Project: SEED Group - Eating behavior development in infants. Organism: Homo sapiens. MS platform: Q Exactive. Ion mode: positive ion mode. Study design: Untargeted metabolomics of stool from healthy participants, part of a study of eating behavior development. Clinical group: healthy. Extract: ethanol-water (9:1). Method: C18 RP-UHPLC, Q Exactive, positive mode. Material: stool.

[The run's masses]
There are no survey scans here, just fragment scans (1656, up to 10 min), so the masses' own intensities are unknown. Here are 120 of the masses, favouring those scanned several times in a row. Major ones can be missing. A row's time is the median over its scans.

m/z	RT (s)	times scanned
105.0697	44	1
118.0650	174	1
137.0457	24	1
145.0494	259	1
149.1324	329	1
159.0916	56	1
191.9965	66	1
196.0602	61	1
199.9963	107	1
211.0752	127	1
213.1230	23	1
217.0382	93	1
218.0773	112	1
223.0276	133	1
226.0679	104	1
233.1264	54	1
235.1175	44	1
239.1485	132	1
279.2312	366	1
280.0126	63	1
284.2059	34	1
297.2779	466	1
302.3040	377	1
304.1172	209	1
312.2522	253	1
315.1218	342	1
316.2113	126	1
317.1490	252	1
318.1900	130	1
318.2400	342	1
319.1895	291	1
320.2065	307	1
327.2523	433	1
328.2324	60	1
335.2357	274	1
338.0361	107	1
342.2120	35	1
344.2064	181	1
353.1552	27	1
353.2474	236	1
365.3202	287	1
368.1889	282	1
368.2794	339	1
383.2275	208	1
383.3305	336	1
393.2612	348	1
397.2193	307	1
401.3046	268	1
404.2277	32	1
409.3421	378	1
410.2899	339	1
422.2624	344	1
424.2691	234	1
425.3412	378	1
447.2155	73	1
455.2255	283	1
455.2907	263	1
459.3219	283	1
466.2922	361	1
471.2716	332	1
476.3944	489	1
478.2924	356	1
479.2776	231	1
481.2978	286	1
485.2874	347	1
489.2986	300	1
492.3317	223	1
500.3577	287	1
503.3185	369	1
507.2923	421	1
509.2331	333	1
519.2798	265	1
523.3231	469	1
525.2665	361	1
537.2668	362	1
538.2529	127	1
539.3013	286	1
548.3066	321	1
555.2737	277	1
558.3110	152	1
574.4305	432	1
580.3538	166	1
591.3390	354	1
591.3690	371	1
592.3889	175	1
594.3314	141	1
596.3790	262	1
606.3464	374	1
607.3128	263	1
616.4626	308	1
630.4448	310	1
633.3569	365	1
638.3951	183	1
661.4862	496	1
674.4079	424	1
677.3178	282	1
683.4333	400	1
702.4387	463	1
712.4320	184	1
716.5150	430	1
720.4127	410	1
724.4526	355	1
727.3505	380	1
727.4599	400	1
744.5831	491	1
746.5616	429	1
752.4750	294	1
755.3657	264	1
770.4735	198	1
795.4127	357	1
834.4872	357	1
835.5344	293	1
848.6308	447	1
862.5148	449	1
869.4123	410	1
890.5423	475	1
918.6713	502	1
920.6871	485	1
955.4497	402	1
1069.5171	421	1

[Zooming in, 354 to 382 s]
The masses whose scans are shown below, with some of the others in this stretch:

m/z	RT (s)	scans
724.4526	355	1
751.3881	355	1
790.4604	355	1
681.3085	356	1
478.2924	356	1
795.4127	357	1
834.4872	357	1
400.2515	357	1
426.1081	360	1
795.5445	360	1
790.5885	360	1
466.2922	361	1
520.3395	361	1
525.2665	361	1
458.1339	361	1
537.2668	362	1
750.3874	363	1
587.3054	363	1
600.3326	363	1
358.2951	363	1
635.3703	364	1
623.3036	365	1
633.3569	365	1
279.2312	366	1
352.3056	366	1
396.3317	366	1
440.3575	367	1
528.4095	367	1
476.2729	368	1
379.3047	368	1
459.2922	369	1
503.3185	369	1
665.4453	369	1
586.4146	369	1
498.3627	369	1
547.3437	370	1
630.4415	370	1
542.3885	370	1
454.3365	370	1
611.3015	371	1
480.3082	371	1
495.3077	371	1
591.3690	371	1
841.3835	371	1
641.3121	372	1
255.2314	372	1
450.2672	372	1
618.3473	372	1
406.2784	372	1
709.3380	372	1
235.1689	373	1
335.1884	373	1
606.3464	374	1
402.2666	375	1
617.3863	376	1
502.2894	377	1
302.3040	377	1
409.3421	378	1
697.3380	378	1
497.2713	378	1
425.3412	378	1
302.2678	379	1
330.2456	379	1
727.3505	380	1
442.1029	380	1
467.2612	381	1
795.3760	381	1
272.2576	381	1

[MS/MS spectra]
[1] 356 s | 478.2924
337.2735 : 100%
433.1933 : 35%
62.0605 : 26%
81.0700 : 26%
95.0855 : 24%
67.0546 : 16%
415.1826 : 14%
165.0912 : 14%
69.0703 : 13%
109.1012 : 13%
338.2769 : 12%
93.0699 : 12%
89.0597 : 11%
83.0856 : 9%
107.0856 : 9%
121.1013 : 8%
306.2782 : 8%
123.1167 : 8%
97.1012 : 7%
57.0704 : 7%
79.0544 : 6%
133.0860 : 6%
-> Lipid: LPE 18:2 (C23H44NO7P, [M+H]+). Double-bond position and branching are not determined.

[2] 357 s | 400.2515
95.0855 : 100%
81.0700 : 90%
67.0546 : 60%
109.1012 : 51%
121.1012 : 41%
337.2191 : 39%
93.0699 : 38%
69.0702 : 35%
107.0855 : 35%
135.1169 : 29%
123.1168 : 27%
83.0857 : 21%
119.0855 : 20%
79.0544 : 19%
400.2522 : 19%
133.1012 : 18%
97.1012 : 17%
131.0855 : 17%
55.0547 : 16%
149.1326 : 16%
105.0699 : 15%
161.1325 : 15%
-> Likely formula C21H37NO4S ([M+H]+, ion C21H38NO4S+).

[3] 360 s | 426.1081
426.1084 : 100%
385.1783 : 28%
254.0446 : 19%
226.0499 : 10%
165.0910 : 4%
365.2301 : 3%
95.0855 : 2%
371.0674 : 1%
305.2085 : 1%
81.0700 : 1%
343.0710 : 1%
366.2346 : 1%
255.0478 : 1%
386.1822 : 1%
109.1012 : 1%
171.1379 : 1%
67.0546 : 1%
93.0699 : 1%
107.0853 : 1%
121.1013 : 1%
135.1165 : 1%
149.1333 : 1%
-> By mass alone: 95.0855 C7H11+, 81.0700 C6H9+.

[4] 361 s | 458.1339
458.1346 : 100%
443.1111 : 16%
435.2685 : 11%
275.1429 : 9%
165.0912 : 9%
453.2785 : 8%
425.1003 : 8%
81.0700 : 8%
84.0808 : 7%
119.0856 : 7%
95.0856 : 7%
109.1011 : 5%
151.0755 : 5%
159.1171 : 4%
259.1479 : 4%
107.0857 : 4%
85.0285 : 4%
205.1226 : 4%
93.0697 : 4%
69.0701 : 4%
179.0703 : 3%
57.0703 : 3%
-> By mass alone: 119.0856 C9H11+, 109.1011 C8H13+, 95.0856 C7H11+, 84.0808 C5H10N+, 81.0700 C6H9+. Commonly read as 84.0808 (lysine or pipecolate immonium), though other structures fit.

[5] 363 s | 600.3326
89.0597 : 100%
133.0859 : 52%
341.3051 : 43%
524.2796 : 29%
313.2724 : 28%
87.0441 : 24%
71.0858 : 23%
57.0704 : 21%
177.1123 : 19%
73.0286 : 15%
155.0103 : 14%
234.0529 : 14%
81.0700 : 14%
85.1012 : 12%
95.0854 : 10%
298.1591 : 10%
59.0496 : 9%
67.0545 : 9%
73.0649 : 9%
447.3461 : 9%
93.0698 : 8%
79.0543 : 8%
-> By mass alone: 89.0597 C4H9O2+, 87.0441 C4H7O2+, 73.0286 C3H5O2+, 71.0858 C5H11+, 57.0704 C4H9+. Commonly read as 89.0597 (polyethylene glycol unit), though other structures fit.

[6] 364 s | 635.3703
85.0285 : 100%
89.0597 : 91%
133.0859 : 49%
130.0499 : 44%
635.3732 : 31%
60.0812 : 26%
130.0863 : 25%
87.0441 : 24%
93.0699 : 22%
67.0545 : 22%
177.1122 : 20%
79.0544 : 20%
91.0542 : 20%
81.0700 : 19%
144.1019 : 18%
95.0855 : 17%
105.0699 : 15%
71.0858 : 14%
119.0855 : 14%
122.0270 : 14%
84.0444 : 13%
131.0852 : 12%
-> By mass alone: 130.0863 C6H12NO2+, 130.0499 C5H8NO3+, 89.0597 C4H9O2+, 85.0285 C4H5O2+, 60.0812 C3H10N+. Commonly read as 89.0597 (polyethylene glycol unit), 85.0285 (the acylcarnitine marker), though other structures fit.

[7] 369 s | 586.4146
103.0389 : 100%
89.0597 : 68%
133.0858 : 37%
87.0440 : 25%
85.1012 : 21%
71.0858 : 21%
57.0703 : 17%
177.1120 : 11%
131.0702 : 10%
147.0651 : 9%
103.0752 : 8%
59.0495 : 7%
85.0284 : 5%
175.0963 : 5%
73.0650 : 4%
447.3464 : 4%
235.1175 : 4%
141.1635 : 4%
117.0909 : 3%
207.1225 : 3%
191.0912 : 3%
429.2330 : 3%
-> Fragments: 103.0389 C4H7O3+, 89.0597 C4H9O2+. [M+NH4]+ of C28H56O11; a weak lead is CCCCCCCCCCOCCOCCOCCOCCOCCOCCOCCOCCOCC(=O)O or something close to it. Likely class: Carboxylic acids and derivatives.

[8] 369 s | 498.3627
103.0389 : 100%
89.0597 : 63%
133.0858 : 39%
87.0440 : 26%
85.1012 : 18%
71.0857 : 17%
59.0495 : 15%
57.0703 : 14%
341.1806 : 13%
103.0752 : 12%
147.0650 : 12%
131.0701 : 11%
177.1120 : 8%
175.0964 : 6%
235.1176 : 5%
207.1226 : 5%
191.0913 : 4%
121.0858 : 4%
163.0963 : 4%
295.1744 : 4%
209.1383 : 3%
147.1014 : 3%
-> Fragment formulas: 103.0389 C4H7O3+, 89.0597 C4H9O2+, 87.0440 C4H7O2+, 85.1012 C6H13+. [M+NH4]+ of C24H48O9; a weak lead is CCCCCCCCCCOCCOCCOCCOCCOCCOCCOCC(=O)O or something close to it. Likely class: Carboxylic acids and derivatives.

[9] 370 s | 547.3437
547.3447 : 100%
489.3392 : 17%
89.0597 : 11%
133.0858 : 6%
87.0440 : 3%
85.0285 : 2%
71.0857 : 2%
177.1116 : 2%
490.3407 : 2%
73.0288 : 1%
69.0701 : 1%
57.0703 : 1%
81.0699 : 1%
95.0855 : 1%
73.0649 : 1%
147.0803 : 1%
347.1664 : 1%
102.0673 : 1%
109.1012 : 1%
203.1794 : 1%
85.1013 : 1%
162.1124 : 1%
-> By mass alone: 89.0597 C4H9O2+, 87.0440 C4H7O2+, 85.0285 C4H5O2+, 73.0288 C3H5O2+, 71.0857 C5H11+. Commonly read as 89.0597 (polyethylene glycol unit), though other structures fit.

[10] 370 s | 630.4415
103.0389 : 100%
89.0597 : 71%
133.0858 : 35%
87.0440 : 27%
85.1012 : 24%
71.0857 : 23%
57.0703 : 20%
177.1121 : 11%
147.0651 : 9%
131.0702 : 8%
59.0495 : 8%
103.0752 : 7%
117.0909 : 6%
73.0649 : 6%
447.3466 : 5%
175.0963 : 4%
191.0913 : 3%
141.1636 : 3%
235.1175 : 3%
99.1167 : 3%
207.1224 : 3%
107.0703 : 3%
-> [M+NH4]+ of C30H60O12; a weak lead is CCCCCCCCCCOCCOCCOCCOCCOCCOCCOCCOCCOCCOCC(=O)O or something close to it. Likely class: Carboxylic acids and derivatives.

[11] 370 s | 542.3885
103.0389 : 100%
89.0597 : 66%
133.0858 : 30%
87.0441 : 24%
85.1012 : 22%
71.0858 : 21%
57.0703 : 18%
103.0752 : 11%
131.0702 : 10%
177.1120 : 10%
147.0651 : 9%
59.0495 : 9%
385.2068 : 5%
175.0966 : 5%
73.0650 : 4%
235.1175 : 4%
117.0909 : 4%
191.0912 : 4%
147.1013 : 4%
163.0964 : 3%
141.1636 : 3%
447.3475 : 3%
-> [M+NH4]+ of C26H52O10; a weak lead is CCCCCCCCCCOCCOCCOCCOCCOCCOCCOCCOCC(=O)O or something close to it. Likely class: Carboxylic acids and derivatives.

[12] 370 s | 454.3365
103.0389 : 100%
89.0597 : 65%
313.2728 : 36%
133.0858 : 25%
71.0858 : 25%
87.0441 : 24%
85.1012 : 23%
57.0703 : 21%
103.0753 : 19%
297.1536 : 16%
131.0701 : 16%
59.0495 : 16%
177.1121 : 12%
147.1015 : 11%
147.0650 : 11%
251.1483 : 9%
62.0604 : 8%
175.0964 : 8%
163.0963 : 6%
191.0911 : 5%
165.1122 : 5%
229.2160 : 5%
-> [M+NH4]+ of C22H44O8; a weak lead is CCCCCCCCCCOCCOCCOCCOCCOCCOCC(=O)O or something close to it. Likely class: Carboxylic acids and derivatives.

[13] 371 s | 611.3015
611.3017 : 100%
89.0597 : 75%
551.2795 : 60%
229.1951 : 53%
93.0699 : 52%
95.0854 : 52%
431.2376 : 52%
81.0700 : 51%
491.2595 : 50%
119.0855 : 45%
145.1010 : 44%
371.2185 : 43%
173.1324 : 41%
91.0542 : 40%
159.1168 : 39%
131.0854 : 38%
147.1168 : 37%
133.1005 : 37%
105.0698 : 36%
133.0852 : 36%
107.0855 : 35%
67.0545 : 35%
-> Precursor loses C2H4O2 to 551.2795, C6H12O6 to 431.2376. By mass alone: 119.0855 C9H11+, 95.0854 C7H11+, 93.0699 C7H9+, 89.0597 C4H9O2+, 81.0700 C6H9+. Commonly read as 89.0597 (polyethylene glycol unit), though other structures fit. Formula candidates: C26H47N2O14+, score 0.22.

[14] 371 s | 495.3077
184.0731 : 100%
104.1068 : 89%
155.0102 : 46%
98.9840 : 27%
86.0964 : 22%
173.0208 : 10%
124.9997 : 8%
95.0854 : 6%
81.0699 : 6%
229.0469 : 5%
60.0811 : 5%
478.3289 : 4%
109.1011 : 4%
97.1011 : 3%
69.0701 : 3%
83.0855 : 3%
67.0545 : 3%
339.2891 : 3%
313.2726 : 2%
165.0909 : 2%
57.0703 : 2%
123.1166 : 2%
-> By mass alone: 104.1068 C5H14NO+, 95.0854 C7H11+, 86.0964 C5H12N+, 81.0699 C6H9+, 60.0811 C3H10N+. Commonly read as 104.1068 (choline), though other structures fit.

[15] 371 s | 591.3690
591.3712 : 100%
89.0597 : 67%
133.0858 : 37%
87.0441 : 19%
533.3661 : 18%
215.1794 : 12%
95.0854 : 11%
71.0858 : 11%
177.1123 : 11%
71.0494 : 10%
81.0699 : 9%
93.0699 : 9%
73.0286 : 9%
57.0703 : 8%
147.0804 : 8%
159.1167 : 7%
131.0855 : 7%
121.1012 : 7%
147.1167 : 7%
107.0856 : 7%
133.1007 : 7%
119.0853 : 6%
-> Appears at about the same time as scan 7, and together they fit one molecule, C28H56O11, as [M+NH4]+ there and [M+Na]+ here. The ion is then C28H56NaO11+.

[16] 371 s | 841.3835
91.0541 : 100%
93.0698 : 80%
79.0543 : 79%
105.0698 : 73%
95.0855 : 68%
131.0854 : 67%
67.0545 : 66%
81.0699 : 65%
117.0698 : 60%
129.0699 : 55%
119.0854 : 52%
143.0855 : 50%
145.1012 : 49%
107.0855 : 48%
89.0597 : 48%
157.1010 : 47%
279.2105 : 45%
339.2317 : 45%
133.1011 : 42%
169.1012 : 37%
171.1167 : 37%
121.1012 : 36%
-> By mass alone: 105.0698 C8H9+, 95.0855 C7H11+, 93.0698 C7H9+, 91.0541 C7H7+, 79.0543 C6H7+. Commonly read as 91.0541 (benzyl or tropylium), though other structures fit.

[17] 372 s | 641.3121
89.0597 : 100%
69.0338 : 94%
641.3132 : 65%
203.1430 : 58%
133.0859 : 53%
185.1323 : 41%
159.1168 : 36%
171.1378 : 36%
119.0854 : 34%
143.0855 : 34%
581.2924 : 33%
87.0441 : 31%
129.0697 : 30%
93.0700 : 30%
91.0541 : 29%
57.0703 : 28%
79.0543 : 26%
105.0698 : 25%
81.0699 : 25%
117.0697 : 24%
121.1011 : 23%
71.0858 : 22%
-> Precursor loses C2H4O2 to 581.2924. By mass alone: 171.1378 C10H19O2+, 159.1168 C12H15+, 119.0854 C9H11+, 89.0597 C4H9O2+, 69.0338 C4H5O+. Commonly read as 89.0597 (polyethylene glycol unit), though other structures fit. Formula candidates: C27H49N2O15+, score 0.27.

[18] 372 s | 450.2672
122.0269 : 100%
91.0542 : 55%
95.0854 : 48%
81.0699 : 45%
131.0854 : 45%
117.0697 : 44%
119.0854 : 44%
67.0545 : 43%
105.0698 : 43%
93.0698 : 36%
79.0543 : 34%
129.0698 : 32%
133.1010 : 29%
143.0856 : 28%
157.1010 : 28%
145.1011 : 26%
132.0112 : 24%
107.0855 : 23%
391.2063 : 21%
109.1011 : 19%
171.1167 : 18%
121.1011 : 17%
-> Ion formula probably C25H40NO4S+. This scan alone may not settle the call.

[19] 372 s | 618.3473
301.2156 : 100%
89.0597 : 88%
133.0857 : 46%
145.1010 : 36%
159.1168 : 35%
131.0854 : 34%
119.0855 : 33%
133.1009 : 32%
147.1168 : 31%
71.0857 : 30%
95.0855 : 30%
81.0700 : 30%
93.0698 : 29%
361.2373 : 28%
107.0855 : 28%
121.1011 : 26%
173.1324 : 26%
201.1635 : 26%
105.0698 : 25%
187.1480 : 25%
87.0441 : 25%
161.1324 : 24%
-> Likely formula C30H48O12 ([M+NH4]+, ion C30H52NO12+). This scan alone may not settle the call.

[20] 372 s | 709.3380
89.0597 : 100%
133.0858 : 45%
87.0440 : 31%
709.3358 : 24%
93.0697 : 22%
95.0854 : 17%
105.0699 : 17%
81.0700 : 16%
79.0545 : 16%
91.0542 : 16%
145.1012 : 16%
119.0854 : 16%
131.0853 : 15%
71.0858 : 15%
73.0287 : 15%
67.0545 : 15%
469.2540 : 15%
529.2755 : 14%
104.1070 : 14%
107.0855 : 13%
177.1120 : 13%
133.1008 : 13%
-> Precursor loses C6H12O6 to 529.2755. By mass alone: 105.0699 C8H9+, 95.0854 C7H11+, 93.0697 C7H9+, 89.0597 C4H9O2+, 87.0440 C4H7O2+. Commonly read as 89.0597 (polyethylene glycol unit), though other structures fit. Formula candidates: C31H53N2O16+, score 0.44.

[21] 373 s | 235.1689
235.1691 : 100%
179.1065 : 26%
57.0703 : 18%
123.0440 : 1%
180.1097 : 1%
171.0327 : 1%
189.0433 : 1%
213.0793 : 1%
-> Precursor loses C4H8 to 179.1065. Likely 3,5-Ditert-butyl-4-hydroxybenzaldehyde, CC(C)(C)c1cc(C=O)cc(C(C)(C)C)c1O (C15H22O2, [M+H]+).
Possible structures for C15H22O2 [M+H]+ (probability):
3,5-Ditert-butyl-4-hydroxybenzaldehyde, CC(C)(C)c1cc(C=O)cc(C(C)(C)C)c1O, p=88%
3,5-Di-tert-butylsalicylaldehyde, CC(C)(C)c1cc(C=O)c(O)c(C(C)(C)C)c1, p=6%
other, p=6%

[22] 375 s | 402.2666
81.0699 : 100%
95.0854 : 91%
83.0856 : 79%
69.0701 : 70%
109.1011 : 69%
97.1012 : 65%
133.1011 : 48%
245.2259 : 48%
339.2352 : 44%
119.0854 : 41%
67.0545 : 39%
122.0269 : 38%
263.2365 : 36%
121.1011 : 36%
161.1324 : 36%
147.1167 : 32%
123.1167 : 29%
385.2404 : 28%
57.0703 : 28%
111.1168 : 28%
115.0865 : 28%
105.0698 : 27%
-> Assigned product ions: 95.0854 C7H11+, 81.0699 C6H9+. Likely formula C21H39NO4S ([M+H]+, ion C21H40NO4S+).
Possible structures for C21H39NO4S [M+H]+ (probability):
4-(2-amino-2-carboxyethyl)sulfanyloctadec-5-enoic acid, CCCCCCCCCCCCC=CC(CCC(=O)O)SCC(N)C(=O)O, p=34%
CCCCCCCCC=CCCCCCC(CC(=O)O)SCC(N)C(=O)O (in silico), p=4%
other, p=62%

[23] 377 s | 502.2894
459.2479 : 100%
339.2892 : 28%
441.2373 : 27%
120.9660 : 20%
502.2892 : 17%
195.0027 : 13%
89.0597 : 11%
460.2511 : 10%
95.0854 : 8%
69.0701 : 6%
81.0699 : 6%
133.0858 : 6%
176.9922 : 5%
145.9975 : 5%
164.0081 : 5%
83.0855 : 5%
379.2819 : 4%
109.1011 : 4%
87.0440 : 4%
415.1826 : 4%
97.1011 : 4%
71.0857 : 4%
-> Assigned product ions: 459.2479 C21H41NaO7P+, 441.2373 C21H39NaO6P+, 339.2892 C21H39O3+, 195.0027 C3H9NaO6P+, 95.0854 C7H11+, 89.0597 C4H9O2+. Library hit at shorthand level: LPE 18:1 | C23H46NO7P | [M+Na]+. Compound class: lysophosphatidylethanolamine.

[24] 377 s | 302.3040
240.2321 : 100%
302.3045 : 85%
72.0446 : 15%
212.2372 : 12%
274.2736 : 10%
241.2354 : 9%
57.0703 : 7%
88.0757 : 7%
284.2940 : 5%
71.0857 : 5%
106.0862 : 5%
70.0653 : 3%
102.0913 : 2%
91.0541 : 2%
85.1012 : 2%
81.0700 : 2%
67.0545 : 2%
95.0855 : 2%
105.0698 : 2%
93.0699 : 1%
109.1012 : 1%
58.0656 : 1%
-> Assigned product ions: 240.2321 C15H30NO+, 72.0446 C3H6NO+. Composition C18H40NO2+; not identified further.

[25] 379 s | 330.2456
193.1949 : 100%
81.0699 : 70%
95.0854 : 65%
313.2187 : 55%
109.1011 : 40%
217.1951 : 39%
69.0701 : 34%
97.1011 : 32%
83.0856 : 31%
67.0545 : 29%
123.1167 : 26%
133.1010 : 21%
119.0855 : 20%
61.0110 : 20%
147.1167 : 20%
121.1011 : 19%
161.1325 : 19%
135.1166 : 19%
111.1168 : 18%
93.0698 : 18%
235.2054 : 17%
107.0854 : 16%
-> C18H36NO2S+ fits the precursor's mass; [M+H]+ of C18H35NO2S. Structure not assigned.

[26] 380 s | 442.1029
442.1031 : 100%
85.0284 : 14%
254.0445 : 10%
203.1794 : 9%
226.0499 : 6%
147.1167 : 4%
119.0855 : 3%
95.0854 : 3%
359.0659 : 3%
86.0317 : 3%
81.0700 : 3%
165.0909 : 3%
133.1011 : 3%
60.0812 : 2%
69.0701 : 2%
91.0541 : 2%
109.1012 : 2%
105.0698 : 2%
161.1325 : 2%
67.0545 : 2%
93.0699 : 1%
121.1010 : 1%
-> By mass alone: 147.1167 C11H15+, 119.0855 C9H11+, 95.0854 C7H11+, 85.0284 C4H5O2+, 81.0700 C6H9+. Commonly read as 85.0284 (the acylcarnitine marker), though other structures fit. Formula candidates: C15H26NO10P2+, score 0.12.

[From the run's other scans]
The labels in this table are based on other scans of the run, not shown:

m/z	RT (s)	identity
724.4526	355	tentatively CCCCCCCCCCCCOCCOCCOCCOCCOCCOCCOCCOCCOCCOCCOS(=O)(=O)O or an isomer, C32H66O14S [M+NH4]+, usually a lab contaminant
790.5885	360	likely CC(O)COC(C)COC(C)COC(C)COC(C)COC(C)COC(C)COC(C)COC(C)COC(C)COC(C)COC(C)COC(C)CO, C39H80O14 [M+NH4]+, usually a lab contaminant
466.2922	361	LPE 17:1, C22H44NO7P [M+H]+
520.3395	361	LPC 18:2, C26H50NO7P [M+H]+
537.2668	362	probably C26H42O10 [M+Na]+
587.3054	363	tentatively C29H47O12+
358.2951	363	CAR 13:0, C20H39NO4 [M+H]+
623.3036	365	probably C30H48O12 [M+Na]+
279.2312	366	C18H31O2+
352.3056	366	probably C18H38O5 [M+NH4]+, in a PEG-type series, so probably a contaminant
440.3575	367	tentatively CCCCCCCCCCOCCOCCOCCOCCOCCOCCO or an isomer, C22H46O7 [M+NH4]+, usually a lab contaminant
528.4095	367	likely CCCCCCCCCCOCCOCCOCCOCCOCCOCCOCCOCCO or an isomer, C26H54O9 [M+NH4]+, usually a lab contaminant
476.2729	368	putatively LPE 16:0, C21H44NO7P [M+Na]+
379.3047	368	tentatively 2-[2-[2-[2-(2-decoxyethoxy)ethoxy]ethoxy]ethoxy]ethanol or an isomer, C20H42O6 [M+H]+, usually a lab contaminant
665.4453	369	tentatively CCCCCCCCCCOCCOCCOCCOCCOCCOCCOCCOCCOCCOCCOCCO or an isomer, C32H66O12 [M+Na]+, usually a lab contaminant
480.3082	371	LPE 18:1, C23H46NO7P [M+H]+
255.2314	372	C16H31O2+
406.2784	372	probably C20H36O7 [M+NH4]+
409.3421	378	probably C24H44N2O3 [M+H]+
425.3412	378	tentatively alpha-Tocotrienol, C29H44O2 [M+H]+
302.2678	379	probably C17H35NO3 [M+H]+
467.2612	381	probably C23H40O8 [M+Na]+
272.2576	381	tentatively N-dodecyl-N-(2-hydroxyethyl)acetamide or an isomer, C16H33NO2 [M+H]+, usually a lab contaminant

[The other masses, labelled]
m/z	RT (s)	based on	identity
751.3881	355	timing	probably [M+2Na-H]+ of the molecule that gives 724.4526 (C32H66O14S), usually a lab contaminant
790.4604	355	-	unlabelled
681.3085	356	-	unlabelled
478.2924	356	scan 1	LPE 18:2, C23H44NO7P [M+H]+
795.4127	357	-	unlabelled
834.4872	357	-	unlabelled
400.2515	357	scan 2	probably C21H37NO4S [M+H]+
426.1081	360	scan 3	unlabelled
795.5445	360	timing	probably [M+Na]+ of the molecule that gives 790.5885 (C39H80O14), usually a lab contaminant
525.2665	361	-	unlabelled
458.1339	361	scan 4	unlabelled
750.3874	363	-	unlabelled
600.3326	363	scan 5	unlabelled
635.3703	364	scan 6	unlabelled
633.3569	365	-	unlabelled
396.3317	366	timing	probably [M+NH4]+ of the molecule that gives 379.3047 (C20H42O6), usually a lab contaminant
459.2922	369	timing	probably [M+Na]+ of the molecule that gives 454.3365 (tentatively CCCCCCCCCCOCCOCCOCCOCCOCCOCC(=O)O or an isomer), usually a lab contaminant
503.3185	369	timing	probably [M+Na]+ of the molecule that gives 498.3627 (tentatively CCCCCCCCCCOCCOCCOCCOCCOCCOCCOCC(=O)O or an isomer), usually a lab contaminant
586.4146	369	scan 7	tentatively CCCCCCCCCCOCCOCCOCCOCCOCCOCCOCCOCCOCC(=O)O or an isomer, C28H56O11 [M+NH4]+, usually a lab contaminant
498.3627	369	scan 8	tentatively CCCCCCCCCCOCCOCCOCCOCCOCCOCCOCC(=O)O or an isomer, C24H48O9 [M+NH4]+, usually a lab contaminant
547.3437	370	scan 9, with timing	probably [M+Na]+ of the molecule that gives 542.3885 (tentatively CCCCCCCCCCOCCOCCOCCOCCOCCOCCOCCOCC(=O)O or an isomer), usually a lab contaminant
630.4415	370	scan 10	tentatively CCCCCCCCCCOCCOCCOCCOCCOCCOCCOCCOCCOCCOCC(=O)O or an isomer, C30H60O12 [M+NH4]+, usually a lab contaminant
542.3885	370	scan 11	tentatively CCCCCCCCCCOCCOCCOCCOCCOCCOCCOCCOCC(=O)O or an isomer, C26H52O10 [M+NH4]+, usually a lab contaminant
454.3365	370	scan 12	tentatively CCCCCCCCCCOCCOCCOCCOCCOCCOCC(=O)O or an isomer, C22H44O8 [M+NH4]+, usually a lab contaminant
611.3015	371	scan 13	unlabelled
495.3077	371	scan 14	unlabelled
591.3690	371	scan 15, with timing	probably [M+Na]+ of the molecule that gives 586.4146 (tentatively CCCCCCCCCCOCCOCCOCCOCCOCCOCCOCCOCCOCC(=O)O or an isomer), usually a lab contaminant
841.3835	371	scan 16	unlabelled
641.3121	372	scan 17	unlabelled
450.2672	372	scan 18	tentatively C25H40NO4S+
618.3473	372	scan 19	probably C30H48O12 [M+NH4]+
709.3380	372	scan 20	unlabelled
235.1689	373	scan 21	likely 3,5-Ditert-butyl-4-hydroxybenzaldehyde, C15H22O2 [M+H]+, usually a lab contaminant
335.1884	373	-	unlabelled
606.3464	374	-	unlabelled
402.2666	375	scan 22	probably C21H39NO4S [M+H]+
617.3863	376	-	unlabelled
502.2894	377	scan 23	putatively LPE 18:1, C23H46NO7P [M+Na]+
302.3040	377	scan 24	C18H40NO2+
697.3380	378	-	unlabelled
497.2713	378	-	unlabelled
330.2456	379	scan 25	probably C18H35NO2S [M+H]+
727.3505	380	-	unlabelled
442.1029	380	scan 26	unlabelled
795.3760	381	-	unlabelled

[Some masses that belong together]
- At 355 s, 2 masses probably come from one molecule, tentatively CCCCCCCCCCCCOCCOCCOCCOCCOCCOCCOCCOCCOCCOCCOS(=O)(=O)O or an isomer (C32H66O14S), usually a lab contaminant: 724.4526 [M+NH4]+ and 751.3881 [M+2Na-H]+.
- At 360 s, 2 masses probably come from one molecule, likely CC(O)COC(C)COC(C)COC(C)COC(C)COC(C)COC(C)COC(C)COC(C)COC(C)COC(C)COC(C)COC(C)CO (C39H80O14), usually a lab contaminant: 790.5885 [M+NH4]+ and 795.5445 [M+Na]+.
- At 368 s, 2 masses probably come from one molecule, tentatively 2-[2-[2-[2-(2-decoxyethoxy)ethoxy]ethoxy]ethoxy]ethanol or an isomer (C20H42O6), usually a lab contaminant: 379.3047 [M+H]+ and 396.3317 [M+NH4]+.
- At 369 s, 2 masses probably come from one molecule, tentatively CCCCCCCCCCOCCOCCOCCOCCOCCOCCOCCOCCOCC(=O)O or an isomer (C28H56O11), usually a lab contaminant: 586.4146 [M+NH4]+ and 591.3690 [M+Na]+.
- At 369 s, 2 masses probably come from one molecule, tentatively CCCCCCCCCCOCCOCCOCCOCCOCCOCCOCC(=O)O or an isomer (C24H48O9), usually a lab contaminant: 498.3627 [M+NH4]+ and 503.3185 [M+Na]+.
- At 370 s, 2 masses probably come from one molecule, tentatively CCCCCCCCCCOCCOCCOCCOCCOCCOCCOCCOCC(=O)O or an isomer (C26H52O10), usually a lab contaminant: 542.3885 [M+NH4]+ and 547.3437 [M+Na]+.
- At 370 s, 2 masses probably come from one molecule, tentatively CCCCCCCCCCOCCOCCOCCOCCOCCOCC(=O)O or an isomer (C22H44O8), usually a lab contaminant: 454.3365 [M+NH4]+ and 459.2922 [M+Na]+.